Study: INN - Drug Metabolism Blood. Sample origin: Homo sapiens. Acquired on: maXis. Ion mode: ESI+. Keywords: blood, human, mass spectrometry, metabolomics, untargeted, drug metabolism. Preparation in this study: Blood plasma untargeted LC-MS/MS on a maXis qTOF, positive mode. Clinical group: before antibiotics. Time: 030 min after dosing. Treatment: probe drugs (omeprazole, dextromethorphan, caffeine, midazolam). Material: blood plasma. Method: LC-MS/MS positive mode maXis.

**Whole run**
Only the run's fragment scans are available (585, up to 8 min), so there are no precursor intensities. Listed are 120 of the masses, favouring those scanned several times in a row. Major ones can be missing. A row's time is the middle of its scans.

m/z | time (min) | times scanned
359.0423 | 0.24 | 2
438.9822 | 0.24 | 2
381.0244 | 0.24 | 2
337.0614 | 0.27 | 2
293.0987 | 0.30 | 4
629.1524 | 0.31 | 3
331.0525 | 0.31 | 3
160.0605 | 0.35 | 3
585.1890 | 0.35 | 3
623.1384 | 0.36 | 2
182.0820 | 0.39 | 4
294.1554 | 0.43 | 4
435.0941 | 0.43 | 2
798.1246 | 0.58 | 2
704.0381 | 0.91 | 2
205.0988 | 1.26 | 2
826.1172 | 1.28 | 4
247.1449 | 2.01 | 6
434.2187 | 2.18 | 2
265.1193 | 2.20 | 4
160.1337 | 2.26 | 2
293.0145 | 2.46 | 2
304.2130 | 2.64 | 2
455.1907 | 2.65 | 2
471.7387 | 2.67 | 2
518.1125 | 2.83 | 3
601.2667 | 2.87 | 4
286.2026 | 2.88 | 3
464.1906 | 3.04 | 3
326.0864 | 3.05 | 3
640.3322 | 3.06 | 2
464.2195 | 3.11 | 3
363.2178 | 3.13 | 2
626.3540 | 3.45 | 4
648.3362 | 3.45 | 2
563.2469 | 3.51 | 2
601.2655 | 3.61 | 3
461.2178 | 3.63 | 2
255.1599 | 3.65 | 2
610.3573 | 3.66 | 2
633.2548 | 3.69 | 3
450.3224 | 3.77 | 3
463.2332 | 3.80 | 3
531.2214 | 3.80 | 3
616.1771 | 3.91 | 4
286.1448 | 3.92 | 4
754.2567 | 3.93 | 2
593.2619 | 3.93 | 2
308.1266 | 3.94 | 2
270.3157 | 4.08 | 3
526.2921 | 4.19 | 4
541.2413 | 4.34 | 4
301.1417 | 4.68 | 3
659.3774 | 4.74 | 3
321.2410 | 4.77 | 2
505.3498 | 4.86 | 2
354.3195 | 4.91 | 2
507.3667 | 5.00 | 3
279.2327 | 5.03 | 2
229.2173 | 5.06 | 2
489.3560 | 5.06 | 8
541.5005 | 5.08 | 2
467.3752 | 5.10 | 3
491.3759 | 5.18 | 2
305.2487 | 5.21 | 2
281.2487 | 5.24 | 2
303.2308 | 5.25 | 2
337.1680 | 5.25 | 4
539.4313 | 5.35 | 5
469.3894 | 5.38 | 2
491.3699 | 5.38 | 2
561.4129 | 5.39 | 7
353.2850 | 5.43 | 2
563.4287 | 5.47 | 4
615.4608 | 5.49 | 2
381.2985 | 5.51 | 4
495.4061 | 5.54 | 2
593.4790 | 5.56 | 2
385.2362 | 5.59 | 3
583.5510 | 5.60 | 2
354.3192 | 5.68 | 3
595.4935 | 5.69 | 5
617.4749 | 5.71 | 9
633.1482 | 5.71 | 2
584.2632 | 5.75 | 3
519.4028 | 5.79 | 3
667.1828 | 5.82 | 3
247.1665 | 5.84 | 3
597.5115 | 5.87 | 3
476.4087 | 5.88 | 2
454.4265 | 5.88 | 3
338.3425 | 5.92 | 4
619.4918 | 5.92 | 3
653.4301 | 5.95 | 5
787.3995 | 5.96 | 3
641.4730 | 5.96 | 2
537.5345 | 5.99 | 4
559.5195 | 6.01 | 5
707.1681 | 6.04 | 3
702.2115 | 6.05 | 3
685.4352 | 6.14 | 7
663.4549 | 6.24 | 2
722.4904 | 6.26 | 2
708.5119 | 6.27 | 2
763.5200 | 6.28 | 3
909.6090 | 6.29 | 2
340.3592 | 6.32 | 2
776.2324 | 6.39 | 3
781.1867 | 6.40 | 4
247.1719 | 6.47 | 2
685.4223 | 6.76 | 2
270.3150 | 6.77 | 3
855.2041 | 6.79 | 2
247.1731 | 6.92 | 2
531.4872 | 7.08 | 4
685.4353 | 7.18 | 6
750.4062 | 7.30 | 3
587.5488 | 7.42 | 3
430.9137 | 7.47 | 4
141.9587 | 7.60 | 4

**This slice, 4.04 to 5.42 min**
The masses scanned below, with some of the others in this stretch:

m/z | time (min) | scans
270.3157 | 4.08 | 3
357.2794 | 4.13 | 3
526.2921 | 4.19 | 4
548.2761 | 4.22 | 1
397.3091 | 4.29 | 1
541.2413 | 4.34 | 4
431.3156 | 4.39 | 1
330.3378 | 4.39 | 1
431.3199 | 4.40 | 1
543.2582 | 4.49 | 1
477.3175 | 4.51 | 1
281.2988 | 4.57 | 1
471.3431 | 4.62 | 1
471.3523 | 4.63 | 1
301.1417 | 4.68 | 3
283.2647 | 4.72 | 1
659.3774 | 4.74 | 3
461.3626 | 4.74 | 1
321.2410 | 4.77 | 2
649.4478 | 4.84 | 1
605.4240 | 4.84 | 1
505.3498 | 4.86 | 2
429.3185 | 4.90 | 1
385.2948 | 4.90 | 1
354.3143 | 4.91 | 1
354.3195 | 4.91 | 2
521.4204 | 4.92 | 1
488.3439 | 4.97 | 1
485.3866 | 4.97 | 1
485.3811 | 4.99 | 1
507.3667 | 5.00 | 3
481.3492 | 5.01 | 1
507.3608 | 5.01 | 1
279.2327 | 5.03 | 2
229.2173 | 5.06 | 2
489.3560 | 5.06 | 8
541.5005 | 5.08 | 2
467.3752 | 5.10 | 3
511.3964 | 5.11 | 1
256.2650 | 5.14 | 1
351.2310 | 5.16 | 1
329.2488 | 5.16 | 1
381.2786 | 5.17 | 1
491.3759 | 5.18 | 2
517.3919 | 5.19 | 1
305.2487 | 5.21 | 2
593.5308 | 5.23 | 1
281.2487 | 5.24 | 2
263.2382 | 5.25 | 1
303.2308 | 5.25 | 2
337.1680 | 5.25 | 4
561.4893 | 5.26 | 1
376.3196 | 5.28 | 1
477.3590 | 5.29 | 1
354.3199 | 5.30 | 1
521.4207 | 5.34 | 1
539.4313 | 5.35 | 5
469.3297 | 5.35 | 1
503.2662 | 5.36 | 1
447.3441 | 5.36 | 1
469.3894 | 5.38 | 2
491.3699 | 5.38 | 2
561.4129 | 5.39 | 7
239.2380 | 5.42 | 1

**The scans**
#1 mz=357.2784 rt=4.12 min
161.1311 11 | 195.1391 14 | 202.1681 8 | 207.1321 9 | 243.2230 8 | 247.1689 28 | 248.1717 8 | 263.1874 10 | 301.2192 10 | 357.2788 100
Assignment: Ion formula probably C24H37O2+.

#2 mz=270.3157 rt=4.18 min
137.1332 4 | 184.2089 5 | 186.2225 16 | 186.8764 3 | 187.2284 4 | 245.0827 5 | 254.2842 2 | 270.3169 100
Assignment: Composition C18H40N+; not identified further. A better scan would help confirm this.

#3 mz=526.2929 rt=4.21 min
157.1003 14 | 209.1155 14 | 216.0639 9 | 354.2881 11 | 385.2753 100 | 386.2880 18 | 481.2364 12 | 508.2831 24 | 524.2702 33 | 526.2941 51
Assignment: Fragments are those of a lysophosphatidylethanolamine. Mass fits LPE 22:6, C27H44NO7P, as [M+H]+.
Annotated peaks: 157.1003 C12H13+ | 209.1155 C12H17O3+ | 385.2753 C25H37O3+ loss of C2H8NO4P | 481.2364 C25H38O7P+ loss of C2H7N | 508.2831 C27H43NO6P+ loss of H2O | 526.2941 C27H45NO7P+ precursor

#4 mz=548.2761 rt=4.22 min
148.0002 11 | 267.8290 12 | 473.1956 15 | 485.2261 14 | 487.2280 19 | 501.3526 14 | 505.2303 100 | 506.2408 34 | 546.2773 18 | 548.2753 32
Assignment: Appears at about the same time as scan 3, and together they fit one molecule, C27H44NO7P, as [M+H]+ there and [M+Na]+ here. A weak lead: LPE 22:6, C27H44NO7P, [M+Na]+. This ion alone may not settle the call. Confidence 0.51.
Annotated peaks: 148.0002 C5H3NNaO3+ | 505.2303 C25H39NaO7P+ loss of C2H5N | 548.2753 C27H44NNaO7P+ precursor

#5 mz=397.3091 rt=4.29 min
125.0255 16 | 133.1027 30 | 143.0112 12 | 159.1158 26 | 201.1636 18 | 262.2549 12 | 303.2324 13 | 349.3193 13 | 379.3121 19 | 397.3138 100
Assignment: Ion formula probably C27H41O2+. A better scan would help confirm this.

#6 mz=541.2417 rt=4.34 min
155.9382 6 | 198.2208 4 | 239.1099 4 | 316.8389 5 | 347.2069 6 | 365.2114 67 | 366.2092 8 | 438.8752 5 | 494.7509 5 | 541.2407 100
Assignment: Ion formula probably C28H38NaO9+. Confidence 0.55.
Annotated peaks: 239.1099 C9H19O7+ | 541.2407 C28H38NaO9+ precursor

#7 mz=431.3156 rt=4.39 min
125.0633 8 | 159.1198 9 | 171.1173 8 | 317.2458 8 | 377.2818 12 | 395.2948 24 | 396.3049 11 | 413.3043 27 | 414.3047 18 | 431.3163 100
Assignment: Composition C27H43O4+; not identified further.

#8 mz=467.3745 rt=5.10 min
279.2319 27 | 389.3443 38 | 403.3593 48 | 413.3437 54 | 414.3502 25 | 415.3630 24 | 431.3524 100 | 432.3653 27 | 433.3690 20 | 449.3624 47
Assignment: Ion formula probably C28H51O5+. Confidence 0.79.
Annotated peaks: 279.2319 C18H31O2+ loss of C10H20O3 | 389.3443 C26H45O2+ loss of C2H6O3 | 403.3593 C27H47O2+ loss of CH2O2 + H2O | 413.3437 C28H45O2+ loss of 3 H2O | 431.3524 C28H47O3+ loss of 2 H2O | 449.3624 C28H49O4+ loss of H2O

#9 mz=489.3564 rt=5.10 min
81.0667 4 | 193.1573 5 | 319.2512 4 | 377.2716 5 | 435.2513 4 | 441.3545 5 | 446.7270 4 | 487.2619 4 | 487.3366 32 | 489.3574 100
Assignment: Composition C30H49O5+; not identified further. A better scan would help confirm this.

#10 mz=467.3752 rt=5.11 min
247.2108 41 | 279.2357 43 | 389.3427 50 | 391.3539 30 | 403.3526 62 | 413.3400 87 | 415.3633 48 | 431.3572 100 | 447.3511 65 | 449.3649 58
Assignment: Ion formula probably C28H51O5+. A better scan would help confirm this.

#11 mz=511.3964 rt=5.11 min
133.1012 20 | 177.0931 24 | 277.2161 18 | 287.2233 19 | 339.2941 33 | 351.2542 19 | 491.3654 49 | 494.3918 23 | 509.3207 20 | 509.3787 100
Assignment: Unknown.

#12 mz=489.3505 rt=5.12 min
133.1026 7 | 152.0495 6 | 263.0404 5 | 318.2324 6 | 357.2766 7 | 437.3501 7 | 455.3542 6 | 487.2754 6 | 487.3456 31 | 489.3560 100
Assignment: Ion formula probably C28H50NaO5+. This ion alone may not settle the call.

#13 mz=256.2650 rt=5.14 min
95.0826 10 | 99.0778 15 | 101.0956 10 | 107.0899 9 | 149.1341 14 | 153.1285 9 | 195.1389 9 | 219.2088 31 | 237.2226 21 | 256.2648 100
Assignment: Ion formula probably C16H34NO+. A better scan would help confirm this.

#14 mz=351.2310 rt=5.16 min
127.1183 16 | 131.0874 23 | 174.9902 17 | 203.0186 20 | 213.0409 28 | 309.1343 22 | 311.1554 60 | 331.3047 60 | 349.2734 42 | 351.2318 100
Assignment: Ion formula probably C22H32NaO2+. This ion alone may not settle the call. Some main peaks are unassigned, so the spectrum may be mixed.

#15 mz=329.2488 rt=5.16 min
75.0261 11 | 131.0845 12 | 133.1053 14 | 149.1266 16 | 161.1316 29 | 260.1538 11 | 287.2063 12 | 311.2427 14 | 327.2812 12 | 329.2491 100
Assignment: Ion formula probably C22H33O2+.

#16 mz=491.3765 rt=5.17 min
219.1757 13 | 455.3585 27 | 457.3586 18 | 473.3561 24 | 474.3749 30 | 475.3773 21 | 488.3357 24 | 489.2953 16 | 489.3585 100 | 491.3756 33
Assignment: Ion formula probably C30H51O5+. A better scan would help confirm this.

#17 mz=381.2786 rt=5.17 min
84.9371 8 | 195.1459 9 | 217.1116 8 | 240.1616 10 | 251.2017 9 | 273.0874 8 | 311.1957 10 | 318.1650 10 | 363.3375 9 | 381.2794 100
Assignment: Ion formula probably C24H38NaO2+. This ion alone may not settle the call.

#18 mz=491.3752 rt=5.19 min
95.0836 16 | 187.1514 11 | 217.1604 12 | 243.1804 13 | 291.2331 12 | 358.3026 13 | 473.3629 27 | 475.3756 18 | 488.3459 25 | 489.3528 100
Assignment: Ion formula probably C30H51O5+.

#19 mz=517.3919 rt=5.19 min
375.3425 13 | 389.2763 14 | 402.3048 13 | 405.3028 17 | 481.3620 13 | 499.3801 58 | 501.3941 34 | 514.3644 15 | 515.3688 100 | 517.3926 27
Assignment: Ion formula probably C32H53O5+. A better scan would help confirm this.

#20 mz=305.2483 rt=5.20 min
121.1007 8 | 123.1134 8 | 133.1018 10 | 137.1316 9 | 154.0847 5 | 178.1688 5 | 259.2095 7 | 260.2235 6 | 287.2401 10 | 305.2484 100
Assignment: Ion formula probably C20H33O2+.

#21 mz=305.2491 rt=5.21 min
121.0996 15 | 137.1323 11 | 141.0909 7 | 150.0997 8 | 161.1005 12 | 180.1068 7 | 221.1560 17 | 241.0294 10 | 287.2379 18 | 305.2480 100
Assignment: Ion formula probably C20H33O2+.

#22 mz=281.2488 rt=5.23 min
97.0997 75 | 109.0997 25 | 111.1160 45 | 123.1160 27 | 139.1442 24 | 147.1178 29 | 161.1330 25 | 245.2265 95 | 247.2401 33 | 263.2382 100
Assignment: Ion C18H33O2+, likely [M+H]+ of C18H32O2; structure open. Confidence 0.82.
Candidates for C18H32O2 [M+H]+, with the chance of each: 18-methyl-1-oxacyclooctadec-10-en-2-one, CC1CCCCCCC=CCCCCCCCC(=O)O1 (13%) | not listed (87%)
Annotated peaks: 97.0997 C7H13+ loss of C11H20O2 | 109.0997 C8H13+ loss of C10H20O2 | 111.1160 C8H15+ loss of C10H18O2 | 123.1160 C9H15+ loss of C9H18O2 | 147.1178 C11H15+ | 245.2265 C18H29+ loss of 2 H2O | 263.2382 C18H31O+ loss of H2O

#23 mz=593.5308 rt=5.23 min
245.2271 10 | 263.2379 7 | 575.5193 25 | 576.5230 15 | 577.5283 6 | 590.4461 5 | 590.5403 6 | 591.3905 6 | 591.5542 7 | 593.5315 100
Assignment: Neutral losses: H2O to 575.5193. Ranked ion formulas (unconfirmed): C36H69N2O4+, score 0.27.

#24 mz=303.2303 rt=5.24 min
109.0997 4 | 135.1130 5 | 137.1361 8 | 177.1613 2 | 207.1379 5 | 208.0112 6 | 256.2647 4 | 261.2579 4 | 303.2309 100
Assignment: Appears at about the same time as scan 22, and together they fit one molecule, C18H32O2, as [M+H]+ there and [M+Na]+ here. So this ion is probably C18H32NaO2+.

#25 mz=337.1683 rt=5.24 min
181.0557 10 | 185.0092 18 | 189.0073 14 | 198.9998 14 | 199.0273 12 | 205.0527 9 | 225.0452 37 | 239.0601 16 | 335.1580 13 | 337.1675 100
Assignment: Ranked ion formulas (unconfirmed): C15H29O6S+, score 0.13.

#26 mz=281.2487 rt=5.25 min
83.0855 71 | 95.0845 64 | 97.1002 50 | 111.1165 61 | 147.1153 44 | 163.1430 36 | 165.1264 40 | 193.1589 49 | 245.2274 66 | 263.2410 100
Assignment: Ion C18H33O2+, likely [M+H]+ of C18H32O2; structure open. Confidence 0.81. Class: Fatty Acyls.
Annotated peaks: 83.0855 C6H11+ loss of C12H22O2 | 95.0845 C7H11+ loss of C11H22O2 | 97.1002 C7H13+ loss of C11H20O2 | 111.1165 C8H15+ loss of C10H18O2 | 147.1153 C11H15+ | 165.1264 C11H17O+ loss of C7H16O | 193.1589 C13H21O+ loss of C5H12O | 245.2274 C18H29+ loss of 2 H2O

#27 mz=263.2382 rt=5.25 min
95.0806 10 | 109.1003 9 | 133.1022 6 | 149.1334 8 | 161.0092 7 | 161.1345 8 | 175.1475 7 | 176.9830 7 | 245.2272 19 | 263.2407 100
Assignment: Neutral losses: H2O to 245.2272. By mass alone: 149.1334 C11H17+.

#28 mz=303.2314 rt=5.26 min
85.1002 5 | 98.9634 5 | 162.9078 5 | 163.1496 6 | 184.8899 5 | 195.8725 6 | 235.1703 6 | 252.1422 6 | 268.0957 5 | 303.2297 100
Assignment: Elutes with scan 22, and together they fit one molecule, C18H32O2, as [M+H]+ there and [M+Na]+ here. So this ion is probably C18H32NaO2+.

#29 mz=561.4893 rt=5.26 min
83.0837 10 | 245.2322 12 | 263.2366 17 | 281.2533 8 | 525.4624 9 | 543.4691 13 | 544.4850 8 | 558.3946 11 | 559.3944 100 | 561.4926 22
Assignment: Ion formula probably C36H65O4+. A better scan would help confirm this.

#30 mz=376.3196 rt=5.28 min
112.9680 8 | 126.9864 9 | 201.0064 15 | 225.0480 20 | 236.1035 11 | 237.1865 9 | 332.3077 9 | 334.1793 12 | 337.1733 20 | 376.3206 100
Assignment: Ion formula probably C24H42NO2+. A better scan would help confirm this.

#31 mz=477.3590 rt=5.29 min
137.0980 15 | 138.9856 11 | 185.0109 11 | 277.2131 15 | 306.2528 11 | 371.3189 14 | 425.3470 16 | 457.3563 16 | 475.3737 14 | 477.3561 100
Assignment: Ion formula probably C29H49O5+. A better scan would help confirm this.

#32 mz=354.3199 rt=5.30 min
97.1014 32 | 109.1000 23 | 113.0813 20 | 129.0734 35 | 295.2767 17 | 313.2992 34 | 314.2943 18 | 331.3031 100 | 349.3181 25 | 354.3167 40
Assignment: By mass alone: 97.1014 C7H13+.

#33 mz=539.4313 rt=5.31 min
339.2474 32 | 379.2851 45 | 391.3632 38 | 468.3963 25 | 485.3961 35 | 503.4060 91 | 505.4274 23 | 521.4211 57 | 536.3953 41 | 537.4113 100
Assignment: Ion formula probably C32H59O6+. A better scan would help confirm this.

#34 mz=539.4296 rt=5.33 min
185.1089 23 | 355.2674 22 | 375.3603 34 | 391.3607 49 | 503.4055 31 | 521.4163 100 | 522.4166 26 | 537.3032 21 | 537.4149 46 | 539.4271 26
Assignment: Ion formula probably C32H59O6+. A better scan would help confirm this.

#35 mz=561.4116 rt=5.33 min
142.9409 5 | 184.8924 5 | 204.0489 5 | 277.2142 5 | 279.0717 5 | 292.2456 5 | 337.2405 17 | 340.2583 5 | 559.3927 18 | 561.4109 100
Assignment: Ion formula probably C32H58NaO6+. A better scan would help confirm this.

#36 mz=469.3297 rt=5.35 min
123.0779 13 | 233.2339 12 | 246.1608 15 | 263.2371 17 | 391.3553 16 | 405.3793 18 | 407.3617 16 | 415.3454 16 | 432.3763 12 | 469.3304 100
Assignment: Ion formula probably C28H46NaO4+. This ion alone may not settle the call.

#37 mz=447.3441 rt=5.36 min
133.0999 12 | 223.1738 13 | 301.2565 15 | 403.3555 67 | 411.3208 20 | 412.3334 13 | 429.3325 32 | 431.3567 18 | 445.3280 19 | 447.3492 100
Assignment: Composition C28H47O4+; not identified further. A better scan would help confirm this.

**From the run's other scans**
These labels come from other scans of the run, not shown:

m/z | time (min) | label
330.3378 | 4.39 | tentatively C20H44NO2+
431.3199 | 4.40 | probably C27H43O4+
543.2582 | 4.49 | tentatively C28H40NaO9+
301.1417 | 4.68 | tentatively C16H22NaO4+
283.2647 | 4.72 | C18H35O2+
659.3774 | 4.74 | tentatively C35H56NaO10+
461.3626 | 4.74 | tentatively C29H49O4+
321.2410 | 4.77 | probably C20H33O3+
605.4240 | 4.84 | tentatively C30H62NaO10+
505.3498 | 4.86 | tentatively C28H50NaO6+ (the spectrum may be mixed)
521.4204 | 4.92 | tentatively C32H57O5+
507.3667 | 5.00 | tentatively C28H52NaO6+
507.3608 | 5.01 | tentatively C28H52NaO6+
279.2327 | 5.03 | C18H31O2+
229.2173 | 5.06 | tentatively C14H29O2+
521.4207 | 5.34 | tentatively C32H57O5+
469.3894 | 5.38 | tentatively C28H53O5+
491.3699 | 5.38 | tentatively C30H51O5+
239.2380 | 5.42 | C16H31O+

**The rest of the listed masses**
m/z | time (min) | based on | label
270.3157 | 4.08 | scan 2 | probably C18H40N+
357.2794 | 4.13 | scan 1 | tentatively C24H37O2+
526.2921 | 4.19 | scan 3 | LPE 22:6, C27H44NO7P [M+H]+
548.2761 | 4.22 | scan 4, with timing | probably [M+Na]+ of the molecule that gives 526.2921 (LPE 22:6)
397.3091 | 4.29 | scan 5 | tentatively C27H41O2+
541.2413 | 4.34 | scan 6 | tentatively C28H38NaO9+
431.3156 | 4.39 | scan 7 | probably C27H43O4+
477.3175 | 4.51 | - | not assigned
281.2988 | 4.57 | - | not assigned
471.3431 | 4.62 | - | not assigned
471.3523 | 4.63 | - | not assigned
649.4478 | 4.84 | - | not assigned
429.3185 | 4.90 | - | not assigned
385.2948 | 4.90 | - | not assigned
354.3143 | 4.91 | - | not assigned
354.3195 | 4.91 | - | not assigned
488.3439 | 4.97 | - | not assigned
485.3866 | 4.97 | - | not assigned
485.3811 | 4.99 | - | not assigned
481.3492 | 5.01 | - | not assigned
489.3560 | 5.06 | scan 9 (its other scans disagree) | probably C30H49O5+
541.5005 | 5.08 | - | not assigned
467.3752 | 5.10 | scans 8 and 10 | tentatively C28H51O5+
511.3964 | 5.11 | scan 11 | not assigned
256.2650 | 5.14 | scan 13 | tentatively C16H34NO+
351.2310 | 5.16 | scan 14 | tentatively C22H32NaO2+ (the spectrum may be mixed)
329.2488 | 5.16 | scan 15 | tentatively C22H33O2+
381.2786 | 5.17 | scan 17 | tentatively C24H38NaO2+
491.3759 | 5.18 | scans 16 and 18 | tentatively C30H51O5+
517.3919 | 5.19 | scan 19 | tentatively C32H53O5+
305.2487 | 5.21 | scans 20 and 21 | tentatively C20H33O2+
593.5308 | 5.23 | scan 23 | not assigned
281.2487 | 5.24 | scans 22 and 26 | probably C18H32O2 [M+H]+
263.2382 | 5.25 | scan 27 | not assigned
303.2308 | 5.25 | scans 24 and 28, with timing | probably [M+Na]+ of the molecule that gives 281.2487 (C18H32O2)
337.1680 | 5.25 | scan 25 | not assigned
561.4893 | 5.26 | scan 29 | tentatively C36H65O4+
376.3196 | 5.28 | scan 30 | tentatively C24H42NO2+
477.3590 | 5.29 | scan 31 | tentatively C29H49O5+
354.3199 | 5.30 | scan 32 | not assigned
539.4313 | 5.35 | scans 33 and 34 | tentatively C32H59O6+
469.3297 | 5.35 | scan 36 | tentatively C28H46NaO4+
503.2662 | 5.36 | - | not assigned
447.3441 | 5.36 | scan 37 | probably C28H47O4+
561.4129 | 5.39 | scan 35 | tentatively C32H58NaO6+

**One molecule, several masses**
- At 4.19 min, 2 masses probably come from one molecule, LPE 22:6 (C27H44NO7P): 526.2921 [M+H]+ and 548.2761 [M+Na]+.
- At 5.24 min, 2 masses probably come from one molecule, C18H32O2: 281.2487 [M+H]+ and 303.2308 [M+Na]+.